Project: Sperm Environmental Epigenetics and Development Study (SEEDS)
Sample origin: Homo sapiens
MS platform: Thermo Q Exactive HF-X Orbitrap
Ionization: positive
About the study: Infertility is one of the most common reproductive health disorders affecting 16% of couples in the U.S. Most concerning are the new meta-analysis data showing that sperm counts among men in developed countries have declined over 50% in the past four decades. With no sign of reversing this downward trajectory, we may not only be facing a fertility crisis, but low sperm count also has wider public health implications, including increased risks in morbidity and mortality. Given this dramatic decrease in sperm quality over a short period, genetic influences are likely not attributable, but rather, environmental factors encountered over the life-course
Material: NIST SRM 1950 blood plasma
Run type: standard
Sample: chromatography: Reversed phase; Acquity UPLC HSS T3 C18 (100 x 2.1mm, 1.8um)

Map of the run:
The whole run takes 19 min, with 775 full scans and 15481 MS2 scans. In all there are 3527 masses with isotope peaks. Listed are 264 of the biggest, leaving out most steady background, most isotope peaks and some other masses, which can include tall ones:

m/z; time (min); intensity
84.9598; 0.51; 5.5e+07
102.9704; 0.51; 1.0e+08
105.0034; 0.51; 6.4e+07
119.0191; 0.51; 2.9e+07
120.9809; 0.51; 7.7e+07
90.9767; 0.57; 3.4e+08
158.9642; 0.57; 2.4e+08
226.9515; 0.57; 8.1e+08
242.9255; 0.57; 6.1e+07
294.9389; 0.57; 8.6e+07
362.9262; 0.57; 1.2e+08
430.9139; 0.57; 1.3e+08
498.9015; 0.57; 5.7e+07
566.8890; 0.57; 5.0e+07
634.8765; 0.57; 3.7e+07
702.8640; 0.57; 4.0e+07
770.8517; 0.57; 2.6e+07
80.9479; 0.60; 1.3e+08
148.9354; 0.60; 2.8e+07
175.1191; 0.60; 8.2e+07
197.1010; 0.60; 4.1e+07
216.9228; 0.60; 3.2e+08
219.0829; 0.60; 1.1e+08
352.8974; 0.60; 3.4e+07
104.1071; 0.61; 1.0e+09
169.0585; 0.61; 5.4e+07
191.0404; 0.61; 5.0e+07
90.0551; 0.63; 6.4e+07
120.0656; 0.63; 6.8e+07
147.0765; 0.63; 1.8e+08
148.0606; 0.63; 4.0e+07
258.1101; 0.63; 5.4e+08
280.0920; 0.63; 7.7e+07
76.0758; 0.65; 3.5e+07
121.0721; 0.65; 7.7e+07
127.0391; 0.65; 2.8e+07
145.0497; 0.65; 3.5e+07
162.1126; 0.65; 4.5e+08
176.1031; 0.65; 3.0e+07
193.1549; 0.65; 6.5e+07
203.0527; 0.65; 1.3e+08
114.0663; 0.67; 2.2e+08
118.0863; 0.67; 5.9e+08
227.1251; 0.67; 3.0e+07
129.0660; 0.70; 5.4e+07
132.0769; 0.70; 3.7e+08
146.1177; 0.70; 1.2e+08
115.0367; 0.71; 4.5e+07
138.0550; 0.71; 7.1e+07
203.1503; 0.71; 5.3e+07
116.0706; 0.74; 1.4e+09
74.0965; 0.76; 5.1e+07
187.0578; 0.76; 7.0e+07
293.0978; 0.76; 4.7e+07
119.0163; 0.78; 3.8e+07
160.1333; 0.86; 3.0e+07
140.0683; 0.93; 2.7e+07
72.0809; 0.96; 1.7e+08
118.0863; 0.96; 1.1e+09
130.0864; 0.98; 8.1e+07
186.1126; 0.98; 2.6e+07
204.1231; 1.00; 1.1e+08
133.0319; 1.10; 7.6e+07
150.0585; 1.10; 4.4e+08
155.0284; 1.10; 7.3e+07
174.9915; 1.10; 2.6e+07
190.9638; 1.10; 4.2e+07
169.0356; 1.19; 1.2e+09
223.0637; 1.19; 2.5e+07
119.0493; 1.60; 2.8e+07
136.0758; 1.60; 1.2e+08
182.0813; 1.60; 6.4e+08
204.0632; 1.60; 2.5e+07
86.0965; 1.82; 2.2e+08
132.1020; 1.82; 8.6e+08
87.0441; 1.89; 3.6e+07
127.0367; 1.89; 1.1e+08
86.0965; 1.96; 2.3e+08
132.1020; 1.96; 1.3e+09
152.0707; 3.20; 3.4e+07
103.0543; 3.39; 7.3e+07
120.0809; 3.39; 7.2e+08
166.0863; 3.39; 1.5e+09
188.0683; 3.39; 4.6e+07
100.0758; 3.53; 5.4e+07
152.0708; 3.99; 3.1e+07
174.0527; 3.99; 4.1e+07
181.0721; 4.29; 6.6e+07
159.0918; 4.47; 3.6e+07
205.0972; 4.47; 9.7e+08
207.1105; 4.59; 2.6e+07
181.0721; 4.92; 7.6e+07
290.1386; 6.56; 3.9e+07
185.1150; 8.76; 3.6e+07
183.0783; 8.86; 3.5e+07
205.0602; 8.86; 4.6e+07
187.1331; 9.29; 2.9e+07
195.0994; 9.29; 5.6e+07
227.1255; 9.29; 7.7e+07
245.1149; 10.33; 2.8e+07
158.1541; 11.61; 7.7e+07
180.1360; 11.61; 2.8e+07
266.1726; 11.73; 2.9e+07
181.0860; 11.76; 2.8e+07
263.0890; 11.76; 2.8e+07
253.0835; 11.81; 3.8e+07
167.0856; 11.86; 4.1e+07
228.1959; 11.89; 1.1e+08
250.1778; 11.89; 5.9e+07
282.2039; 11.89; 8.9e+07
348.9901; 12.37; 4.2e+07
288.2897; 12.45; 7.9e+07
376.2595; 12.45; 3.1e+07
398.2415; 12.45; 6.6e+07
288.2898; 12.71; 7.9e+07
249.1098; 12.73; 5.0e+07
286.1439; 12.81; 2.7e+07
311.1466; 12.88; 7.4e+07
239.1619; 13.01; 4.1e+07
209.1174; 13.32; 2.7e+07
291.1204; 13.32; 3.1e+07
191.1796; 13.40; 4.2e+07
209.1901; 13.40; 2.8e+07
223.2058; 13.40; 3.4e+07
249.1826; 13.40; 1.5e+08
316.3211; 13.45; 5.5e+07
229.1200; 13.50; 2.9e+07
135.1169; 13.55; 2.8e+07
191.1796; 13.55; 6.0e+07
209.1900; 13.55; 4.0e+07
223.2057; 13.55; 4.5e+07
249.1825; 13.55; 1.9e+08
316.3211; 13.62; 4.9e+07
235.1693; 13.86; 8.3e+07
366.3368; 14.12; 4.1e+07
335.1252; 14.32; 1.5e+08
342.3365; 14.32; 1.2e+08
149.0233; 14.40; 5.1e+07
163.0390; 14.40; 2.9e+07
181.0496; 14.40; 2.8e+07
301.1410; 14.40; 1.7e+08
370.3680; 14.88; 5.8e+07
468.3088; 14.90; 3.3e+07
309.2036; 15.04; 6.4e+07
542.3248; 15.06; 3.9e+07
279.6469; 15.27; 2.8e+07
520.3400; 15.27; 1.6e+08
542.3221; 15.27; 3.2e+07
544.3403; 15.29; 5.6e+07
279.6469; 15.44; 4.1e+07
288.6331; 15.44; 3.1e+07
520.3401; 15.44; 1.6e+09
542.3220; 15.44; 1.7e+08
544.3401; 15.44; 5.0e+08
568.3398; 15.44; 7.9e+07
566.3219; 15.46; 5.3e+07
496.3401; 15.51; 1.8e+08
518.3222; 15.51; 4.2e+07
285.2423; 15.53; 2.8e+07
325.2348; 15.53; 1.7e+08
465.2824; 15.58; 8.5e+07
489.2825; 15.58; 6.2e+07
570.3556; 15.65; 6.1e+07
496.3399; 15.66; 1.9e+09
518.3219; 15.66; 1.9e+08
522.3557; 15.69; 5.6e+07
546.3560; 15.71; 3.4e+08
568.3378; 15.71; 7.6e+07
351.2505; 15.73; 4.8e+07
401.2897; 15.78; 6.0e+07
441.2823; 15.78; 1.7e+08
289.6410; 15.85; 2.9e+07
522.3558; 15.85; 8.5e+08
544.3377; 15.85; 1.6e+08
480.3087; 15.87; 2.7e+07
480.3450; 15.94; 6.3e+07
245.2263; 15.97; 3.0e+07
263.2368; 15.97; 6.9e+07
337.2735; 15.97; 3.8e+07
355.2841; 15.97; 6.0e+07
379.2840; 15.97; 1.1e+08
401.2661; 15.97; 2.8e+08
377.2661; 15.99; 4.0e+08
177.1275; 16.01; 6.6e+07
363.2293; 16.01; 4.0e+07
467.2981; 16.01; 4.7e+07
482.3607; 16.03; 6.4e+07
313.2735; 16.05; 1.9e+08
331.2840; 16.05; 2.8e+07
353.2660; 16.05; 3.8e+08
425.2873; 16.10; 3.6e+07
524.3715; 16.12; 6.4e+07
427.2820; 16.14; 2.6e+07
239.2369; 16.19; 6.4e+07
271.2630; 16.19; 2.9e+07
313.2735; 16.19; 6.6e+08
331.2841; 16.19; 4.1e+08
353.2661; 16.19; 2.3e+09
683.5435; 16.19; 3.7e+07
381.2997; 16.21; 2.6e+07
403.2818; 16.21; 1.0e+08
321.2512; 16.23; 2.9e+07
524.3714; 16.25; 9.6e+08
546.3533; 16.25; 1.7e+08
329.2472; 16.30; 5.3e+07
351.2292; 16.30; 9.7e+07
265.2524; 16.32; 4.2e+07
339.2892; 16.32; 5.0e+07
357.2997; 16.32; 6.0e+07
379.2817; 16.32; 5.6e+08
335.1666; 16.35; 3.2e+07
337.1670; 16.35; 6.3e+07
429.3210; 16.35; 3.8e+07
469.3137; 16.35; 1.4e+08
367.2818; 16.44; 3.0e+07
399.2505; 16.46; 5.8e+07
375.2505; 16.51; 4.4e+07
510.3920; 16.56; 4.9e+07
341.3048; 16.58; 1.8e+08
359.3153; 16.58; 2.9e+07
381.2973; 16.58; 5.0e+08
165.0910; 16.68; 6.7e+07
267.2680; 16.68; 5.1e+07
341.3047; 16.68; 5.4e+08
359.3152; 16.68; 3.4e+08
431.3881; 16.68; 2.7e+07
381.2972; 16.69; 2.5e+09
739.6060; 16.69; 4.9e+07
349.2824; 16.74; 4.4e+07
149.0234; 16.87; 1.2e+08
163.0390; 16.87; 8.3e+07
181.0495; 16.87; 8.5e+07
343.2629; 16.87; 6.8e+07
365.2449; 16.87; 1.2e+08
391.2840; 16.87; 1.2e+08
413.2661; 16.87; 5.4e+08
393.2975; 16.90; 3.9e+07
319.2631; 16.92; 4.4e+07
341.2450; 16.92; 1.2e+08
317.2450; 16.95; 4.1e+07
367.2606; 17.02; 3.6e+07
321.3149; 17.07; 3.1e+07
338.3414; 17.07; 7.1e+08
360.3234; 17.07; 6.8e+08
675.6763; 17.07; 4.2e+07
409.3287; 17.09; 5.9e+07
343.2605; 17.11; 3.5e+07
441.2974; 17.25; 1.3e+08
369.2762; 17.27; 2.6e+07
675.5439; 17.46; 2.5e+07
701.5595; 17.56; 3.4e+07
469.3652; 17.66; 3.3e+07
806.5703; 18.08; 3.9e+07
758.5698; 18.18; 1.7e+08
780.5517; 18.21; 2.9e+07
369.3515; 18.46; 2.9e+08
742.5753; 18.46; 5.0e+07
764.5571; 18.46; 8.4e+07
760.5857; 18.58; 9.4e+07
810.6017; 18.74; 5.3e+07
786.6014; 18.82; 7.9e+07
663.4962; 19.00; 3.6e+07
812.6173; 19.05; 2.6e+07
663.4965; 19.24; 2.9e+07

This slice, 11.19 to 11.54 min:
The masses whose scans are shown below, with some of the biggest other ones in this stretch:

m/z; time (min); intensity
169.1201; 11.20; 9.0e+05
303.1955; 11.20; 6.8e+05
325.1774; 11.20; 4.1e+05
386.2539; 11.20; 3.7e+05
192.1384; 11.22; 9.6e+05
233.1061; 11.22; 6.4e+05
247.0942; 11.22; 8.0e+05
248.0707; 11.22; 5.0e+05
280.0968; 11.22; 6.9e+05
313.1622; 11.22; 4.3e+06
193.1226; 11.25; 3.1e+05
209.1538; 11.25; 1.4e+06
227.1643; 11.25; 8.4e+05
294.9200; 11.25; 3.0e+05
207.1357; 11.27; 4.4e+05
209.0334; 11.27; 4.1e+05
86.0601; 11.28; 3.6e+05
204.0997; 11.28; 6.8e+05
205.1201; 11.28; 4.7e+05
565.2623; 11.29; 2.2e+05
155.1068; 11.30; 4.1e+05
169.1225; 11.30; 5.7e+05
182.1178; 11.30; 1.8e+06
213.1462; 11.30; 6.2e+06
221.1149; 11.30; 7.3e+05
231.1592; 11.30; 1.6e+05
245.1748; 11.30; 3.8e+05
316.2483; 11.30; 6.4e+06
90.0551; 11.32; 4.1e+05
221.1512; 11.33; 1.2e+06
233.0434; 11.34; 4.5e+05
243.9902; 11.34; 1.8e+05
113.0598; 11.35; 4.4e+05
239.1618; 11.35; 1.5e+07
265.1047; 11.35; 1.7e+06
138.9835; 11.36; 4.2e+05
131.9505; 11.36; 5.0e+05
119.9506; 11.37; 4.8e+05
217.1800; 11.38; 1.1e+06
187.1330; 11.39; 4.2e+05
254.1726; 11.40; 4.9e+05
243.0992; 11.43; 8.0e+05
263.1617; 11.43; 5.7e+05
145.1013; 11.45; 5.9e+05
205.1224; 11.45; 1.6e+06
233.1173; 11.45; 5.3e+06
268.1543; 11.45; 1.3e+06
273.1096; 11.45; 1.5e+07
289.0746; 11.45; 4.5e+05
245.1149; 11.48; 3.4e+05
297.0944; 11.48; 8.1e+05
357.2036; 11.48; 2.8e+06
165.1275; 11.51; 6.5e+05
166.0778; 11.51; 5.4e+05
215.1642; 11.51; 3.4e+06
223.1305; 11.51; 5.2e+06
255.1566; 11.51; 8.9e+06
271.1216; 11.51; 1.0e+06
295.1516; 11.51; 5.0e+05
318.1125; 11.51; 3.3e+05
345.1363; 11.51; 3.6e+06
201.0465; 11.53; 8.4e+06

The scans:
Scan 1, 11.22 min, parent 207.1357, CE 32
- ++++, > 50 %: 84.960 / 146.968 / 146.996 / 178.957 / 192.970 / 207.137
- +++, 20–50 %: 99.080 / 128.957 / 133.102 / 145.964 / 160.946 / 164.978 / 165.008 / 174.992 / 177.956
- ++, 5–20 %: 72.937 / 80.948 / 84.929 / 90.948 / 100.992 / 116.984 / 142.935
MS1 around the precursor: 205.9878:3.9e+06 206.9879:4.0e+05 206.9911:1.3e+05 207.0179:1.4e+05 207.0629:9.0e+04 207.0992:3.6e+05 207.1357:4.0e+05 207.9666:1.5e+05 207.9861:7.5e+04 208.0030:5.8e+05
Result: Low-mass fragments fit 99.080 C6H11O+. The spectrum may be mixed.

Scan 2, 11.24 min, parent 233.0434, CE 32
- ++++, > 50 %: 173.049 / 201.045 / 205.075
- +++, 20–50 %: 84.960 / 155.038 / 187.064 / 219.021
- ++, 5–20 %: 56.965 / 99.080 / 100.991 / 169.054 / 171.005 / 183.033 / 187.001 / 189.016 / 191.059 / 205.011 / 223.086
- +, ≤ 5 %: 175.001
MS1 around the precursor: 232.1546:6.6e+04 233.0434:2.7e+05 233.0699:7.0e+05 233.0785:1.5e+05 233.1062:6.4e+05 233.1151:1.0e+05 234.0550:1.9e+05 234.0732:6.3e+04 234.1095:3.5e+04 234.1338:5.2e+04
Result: No confident match or formula. The spectrum may be mixed.

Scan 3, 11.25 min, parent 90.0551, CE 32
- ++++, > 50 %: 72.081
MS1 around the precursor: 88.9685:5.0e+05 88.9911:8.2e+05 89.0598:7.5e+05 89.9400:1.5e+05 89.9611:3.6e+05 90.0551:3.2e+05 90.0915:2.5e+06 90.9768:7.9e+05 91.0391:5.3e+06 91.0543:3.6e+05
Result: Best ion formula, uncertain: C3H8NO2+. Some main peaks are unassigned, so the spectrum may be mixed. The spectrum may be mixed.

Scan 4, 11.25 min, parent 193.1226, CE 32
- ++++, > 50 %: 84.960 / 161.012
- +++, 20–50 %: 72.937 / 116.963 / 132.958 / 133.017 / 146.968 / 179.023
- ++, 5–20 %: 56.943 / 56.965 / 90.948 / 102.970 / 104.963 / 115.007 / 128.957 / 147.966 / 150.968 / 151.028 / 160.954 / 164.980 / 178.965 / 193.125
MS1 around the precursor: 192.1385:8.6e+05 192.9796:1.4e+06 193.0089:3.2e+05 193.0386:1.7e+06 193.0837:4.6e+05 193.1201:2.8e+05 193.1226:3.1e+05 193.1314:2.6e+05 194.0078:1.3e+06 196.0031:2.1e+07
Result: Best ion formula, uncertain: C12H17O2+. Possibly formed in the source. Some main peaks are unassigned, so the spectrum may be mixed. The spectrum may be mixed.

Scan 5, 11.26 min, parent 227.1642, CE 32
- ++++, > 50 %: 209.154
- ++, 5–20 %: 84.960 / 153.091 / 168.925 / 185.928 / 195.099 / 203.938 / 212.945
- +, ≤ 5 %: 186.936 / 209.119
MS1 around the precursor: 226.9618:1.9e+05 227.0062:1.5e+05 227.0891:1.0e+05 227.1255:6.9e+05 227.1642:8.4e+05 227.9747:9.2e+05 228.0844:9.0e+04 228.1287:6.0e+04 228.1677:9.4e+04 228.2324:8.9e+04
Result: Ion C13H23O3+, likely [M+H]+ of C13H22O3; structure open. The spectrum may be mixed.
Fragment ions:
  153.091 = C9H13O2+ (C4H10O lost)
  209.154 = C13H21O2+ (H2O lost)

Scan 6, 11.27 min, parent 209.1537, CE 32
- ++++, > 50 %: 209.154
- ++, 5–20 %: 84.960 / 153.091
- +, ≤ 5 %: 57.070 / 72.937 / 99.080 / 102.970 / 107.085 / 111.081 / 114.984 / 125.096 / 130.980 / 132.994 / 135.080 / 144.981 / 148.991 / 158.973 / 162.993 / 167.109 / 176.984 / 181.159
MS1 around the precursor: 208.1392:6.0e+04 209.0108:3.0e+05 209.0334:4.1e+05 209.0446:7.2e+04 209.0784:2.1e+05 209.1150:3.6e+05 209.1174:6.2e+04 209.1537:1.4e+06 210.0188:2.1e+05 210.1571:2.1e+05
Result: Comes out with scan 5, and together they fit one molecule, C13H22O3, as [M+H]+ there and [M+H-H2O]+ here. The ion is then C13H21O2+.
Fragment ions:
  57.070 = C4H9+ (C9H12O2 lost)
  99.080 = C6H11O+ (C7H10O lost)
  107.085 = C8H11+ (C5H10O2 lost)
  111.081 = C7H11O+ (C6H10O lost)
  125.096 = C8H13O+ (C5H8O lost)
  135.080 = C9H11O+ (C4H10O lost)
  153.091 = C9H13O2+ (C4H8 lost)
  181.159 = C12H21O+ (CO lost)
  209.154 = C13H21O2+ precursor

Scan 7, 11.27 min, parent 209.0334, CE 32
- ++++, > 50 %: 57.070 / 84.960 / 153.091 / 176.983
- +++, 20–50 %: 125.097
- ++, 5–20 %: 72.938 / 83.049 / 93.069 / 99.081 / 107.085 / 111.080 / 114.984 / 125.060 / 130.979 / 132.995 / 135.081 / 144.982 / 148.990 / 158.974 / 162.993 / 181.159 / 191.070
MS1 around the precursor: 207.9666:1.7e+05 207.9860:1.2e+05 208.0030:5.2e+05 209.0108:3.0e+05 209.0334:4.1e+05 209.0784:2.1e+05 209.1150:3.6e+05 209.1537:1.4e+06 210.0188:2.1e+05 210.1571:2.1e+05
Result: Reads as inorganic or metal-containing ion. The spectrum may be mixed.

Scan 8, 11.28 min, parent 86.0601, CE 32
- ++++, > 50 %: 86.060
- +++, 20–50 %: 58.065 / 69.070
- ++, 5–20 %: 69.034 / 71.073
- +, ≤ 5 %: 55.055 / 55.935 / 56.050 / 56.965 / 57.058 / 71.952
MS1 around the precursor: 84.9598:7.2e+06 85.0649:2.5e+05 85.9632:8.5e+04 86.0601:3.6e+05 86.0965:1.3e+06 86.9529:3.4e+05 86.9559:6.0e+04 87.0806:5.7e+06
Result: Composition C4H8NO+; not identified further. Possibly formed in the source. The spectrum may be mixed.

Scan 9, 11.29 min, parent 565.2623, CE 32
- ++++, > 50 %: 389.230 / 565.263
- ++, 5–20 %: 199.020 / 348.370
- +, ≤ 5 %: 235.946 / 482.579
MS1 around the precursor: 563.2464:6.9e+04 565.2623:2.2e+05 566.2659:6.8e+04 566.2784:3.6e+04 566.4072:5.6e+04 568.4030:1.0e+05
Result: Best ion formula, uncertain: C27H42NaO11+.
Possible structures for C27H42O11 [M+Na]+ (probability):
  CC12CCC(O)CC1CCC1C2C(O)CC2(C)C1CCC2(O)C(=O)COC1OC(C(=O)O)C(O)C(O)C1O 0.35
  none of these 0.65
Fragment ions:
  389.230 = C21H34NaO5+ (C6H8O6 lost)
  565.263 = C27H42NaO11+ precursor

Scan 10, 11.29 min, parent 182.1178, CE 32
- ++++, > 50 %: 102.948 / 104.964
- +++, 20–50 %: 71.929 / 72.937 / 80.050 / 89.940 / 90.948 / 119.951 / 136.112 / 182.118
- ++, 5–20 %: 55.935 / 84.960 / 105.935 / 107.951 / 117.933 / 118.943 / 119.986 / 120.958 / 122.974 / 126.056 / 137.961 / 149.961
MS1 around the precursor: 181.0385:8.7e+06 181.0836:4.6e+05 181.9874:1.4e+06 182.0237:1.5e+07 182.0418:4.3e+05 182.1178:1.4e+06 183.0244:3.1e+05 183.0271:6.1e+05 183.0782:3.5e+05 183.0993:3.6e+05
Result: Best ion formula, uncertain: C10H16NO2+. Some main peaks are unassigned, so the spectrum may be mixed. The spectrum may be mixed.

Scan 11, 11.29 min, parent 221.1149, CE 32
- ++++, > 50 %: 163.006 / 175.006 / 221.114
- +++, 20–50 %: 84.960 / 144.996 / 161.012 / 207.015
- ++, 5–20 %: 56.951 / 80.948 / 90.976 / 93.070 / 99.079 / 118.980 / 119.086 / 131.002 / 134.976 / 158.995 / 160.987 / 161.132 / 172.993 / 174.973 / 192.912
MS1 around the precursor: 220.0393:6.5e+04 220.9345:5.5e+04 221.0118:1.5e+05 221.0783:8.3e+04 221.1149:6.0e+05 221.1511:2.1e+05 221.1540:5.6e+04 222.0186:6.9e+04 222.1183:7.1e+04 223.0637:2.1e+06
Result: Low-mass fragments fit 93.070 C7H9+. The spectrum may be mixed.

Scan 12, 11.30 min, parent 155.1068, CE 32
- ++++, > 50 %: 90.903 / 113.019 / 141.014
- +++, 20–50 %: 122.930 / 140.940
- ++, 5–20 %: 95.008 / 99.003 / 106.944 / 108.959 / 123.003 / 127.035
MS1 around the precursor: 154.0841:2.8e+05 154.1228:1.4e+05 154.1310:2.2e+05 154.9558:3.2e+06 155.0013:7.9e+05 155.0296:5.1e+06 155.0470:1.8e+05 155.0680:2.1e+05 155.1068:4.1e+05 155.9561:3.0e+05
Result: Composition C9H15O2+; not identified further. Possibly formed in the source. Some main peaks are unassigned, so the spectrum may be mixed. The spectrum may be mixed.

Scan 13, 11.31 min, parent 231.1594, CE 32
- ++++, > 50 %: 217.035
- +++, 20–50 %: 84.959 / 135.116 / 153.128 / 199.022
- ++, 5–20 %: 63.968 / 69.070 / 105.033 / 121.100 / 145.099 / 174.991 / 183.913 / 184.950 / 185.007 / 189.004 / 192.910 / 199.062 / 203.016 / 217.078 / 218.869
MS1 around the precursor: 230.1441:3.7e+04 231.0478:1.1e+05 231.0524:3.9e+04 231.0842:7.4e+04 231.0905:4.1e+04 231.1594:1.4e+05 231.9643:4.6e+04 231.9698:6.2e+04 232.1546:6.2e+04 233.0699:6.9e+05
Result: Best ion formula, uncertain: C12H23O4+. This spectrum alone may not be enough to confirm it. Some main peaks are unassigned, so the spectrum may be mixed. The spectrum may be mixed.

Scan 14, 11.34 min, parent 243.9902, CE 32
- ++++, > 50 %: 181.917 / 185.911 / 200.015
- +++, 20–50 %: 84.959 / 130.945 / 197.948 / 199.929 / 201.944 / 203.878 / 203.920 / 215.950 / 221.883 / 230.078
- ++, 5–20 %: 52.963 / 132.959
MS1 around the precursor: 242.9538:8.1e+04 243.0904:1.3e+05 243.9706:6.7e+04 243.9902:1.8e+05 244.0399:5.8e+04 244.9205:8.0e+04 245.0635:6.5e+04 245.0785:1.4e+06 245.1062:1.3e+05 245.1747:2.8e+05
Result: Reads as inorganic or metal-containing ion.

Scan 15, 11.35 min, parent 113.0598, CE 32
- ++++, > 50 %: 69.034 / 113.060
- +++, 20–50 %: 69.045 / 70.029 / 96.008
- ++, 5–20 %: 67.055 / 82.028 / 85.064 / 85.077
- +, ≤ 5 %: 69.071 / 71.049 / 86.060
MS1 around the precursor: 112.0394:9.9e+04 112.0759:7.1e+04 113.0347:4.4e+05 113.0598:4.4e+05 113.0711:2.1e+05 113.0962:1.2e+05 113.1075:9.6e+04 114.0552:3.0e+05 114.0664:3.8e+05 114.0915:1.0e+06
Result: Composition C6H9O2+; not identified further. The spectrum may be mixed.

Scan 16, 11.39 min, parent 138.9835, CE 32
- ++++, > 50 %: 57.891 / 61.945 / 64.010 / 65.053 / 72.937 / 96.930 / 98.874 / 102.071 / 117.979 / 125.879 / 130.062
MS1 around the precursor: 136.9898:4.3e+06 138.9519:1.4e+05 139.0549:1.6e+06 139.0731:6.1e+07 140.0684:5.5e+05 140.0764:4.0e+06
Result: Reads as inorganic or metal-containing ion. The spectrum may be mixed.

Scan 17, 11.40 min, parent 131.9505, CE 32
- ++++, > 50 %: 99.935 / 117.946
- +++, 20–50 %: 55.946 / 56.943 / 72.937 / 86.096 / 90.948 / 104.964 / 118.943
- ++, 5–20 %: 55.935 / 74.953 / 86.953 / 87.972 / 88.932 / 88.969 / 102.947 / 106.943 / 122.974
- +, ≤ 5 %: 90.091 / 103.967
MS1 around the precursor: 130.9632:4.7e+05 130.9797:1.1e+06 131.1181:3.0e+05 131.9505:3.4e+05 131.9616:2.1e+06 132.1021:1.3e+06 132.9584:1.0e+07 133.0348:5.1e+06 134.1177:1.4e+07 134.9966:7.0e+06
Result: Reads as inorganic or metal-containing ion. The spectrum may be mixed.

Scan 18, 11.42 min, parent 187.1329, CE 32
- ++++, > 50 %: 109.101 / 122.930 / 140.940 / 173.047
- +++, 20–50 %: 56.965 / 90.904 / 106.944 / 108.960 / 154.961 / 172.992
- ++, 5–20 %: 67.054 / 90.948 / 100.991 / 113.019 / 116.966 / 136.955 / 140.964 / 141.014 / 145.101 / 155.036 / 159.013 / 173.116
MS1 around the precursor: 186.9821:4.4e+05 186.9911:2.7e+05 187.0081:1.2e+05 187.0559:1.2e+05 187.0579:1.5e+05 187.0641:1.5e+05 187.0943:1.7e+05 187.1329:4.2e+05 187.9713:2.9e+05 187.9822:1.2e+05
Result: Best ion formula, uncertain: C10H19O3+. This ion alone may not settle the call. Some main peaks are unassigned, so the spectrum may be mixed. The spectrum may be mixed.

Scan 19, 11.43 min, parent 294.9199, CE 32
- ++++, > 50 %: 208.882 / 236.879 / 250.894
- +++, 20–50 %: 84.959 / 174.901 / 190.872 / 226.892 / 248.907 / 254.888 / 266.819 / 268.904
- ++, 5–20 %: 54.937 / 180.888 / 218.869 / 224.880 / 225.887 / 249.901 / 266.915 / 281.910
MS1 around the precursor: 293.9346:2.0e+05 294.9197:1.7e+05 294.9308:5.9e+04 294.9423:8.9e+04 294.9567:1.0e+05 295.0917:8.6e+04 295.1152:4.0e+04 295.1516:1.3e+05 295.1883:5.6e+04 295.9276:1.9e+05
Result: Reads as inorganic or metal-containing ion. The spectrum may be mixed.

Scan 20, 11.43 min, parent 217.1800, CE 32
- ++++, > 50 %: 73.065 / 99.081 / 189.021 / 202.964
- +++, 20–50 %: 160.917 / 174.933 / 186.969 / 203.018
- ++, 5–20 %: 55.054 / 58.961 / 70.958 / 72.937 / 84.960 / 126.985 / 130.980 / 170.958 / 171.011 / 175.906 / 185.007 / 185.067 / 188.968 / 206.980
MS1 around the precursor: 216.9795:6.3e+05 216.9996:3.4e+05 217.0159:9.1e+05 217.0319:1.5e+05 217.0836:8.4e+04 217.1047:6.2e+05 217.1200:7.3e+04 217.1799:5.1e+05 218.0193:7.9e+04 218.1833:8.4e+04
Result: Ion C12H25O3+, likely [M+H]+ of C12H24O3; structure open. The spectrum may be mixed.

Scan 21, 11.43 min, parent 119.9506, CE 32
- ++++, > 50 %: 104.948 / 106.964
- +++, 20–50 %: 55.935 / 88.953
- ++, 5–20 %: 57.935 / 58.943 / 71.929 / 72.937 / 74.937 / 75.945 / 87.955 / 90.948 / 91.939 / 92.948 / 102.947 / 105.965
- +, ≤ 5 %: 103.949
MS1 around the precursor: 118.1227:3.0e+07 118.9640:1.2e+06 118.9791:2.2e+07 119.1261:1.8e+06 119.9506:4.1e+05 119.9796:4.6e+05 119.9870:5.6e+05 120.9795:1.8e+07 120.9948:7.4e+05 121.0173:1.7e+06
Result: Reads as inorganic or metal-containing ion. The spectrum may be mixed.

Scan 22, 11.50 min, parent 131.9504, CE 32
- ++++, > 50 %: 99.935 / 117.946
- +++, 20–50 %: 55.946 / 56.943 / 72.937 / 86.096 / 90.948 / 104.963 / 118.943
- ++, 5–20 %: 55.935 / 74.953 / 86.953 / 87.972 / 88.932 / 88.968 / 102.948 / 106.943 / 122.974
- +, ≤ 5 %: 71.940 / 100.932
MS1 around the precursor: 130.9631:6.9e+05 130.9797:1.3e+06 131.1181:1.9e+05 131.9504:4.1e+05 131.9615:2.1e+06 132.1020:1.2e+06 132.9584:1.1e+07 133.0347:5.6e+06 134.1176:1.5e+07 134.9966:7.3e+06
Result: Reads as inorganic or metal-containing ion. The spectrum may be mixed.

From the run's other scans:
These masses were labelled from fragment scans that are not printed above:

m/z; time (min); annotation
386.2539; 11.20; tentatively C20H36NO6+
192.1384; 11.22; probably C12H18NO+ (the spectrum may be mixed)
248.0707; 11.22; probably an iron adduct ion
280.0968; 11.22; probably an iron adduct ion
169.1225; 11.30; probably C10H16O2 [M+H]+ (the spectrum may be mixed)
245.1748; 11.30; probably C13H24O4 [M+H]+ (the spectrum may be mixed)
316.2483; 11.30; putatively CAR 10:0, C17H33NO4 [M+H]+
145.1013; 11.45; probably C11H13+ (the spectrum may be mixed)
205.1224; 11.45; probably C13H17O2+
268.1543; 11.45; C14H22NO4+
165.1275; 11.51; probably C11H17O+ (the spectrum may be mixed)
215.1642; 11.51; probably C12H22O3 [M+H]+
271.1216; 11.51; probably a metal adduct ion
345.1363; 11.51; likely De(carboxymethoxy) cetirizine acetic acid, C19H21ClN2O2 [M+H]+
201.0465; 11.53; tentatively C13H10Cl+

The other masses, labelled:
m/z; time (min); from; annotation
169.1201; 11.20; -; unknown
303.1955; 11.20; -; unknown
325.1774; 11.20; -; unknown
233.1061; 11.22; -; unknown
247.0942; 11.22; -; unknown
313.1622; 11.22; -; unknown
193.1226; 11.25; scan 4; tentatively C12H17O2+ (the spectrum may be mixed)
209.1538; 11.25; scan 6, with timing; probably [M+H-H2O]+ of the molecule that gives 227.1643 (C13H22O3)
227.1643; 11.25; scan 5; probably C13H22O3 [M+H]+ (the spectrum may be mixed)
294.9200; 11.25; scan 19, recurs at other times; probably an inorganic or metal-containing ion (perhaps background, or a peak's tail)
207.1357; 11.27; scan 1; unknown
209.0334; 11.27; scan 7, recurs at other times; probably an inorganic or metal-containing ion (perhaps background, or a peak's tail)
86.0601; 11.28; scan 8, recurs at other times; probably C4H8NO+ (the spectrum may be mixed) (perhaps background, or a peak's tail)
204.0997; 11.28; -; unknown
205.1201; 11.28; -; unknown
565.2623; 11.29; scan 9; tentatively C27H42NaO11+
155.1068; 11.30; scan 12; probably C9H15O2+ (the spectrum may be mixed)
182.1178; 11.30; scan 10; tentatively C10H16NO2+ (the spectrum may be mixed)
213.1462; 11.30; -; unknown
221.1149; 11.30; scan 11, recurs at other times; unknown (perhaps background, or a peak's tail)
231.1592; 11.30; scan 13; tentatively C12H23O4+ (the spectrum may be mixed)
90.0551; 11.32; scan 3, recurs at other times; tentatively C3H8NO2+ (the spectrum may be mixed) (perhaps background, or a peak's tail)
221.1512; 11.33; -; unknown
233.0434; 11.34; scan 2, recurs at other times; unknown (perhaps background, or a peak's tail)
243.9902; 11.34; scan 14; probably an inorganic or metal-containing ion
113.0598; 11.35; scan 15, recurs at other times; probably C6H9O2+ (the spectrum may be mixed) (perhaps background, or a peak's tail)
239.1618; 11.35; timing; probably [M+Na]+ of the molecule that gives 217.1800 (C12H24O3)
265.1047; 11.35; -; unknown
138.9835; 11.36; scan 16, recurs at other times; probably an inorganic or metal-containing ion (perhaps background, or a peak's tail)
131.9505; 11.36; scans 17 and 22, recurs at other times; probably an inorganic or metal-containing ion (perhaps background, or a peak's tail)
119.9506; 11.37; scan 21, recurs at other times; probably an inorganic or metal-containing ion (perhaps background, or a peak's tail)
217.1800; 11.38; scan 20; probably C12H24O3 [M+H]+ (the spectrum may be mixed)
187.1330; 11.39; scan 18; tentatively C10H19O3+ (the spectrum may be mixed)
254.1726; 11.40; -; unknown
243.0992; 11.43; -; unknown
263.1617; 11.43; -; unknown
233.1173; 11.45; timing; probably [M+H-H2O]+ of the molecule that gives 268.1543 (C14H18O4)
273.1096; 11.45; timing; probably [M+Na]+ of the molecule that gives 268.1543 (C14H18O4)
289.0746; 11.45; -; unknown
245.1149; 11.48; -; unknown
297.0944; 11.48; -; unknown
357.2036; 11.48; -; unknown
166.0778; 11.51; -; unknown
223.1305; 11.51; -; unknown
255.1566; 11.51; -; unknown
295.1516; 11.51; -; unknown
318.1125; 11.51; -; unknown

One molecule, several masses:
- At 11.25 min, 2 masses probably come from one molecule, C13H22O3: 227.1643 [M+H]+ and 209.1538 [M+H-H2O]+.
- At 11.38 min, 2 masses probably come from one molecule, C12H24O3: 217.1800 [M+H]+ and 239.1618 [M+Na]+.
- At 11.45 min, 3 masses probably come from one molecule, C14H18O4: 268.1543 [M+NH4]+, 273.1096 [M+Na]+ and 233.1173 [M+H-H2O]+.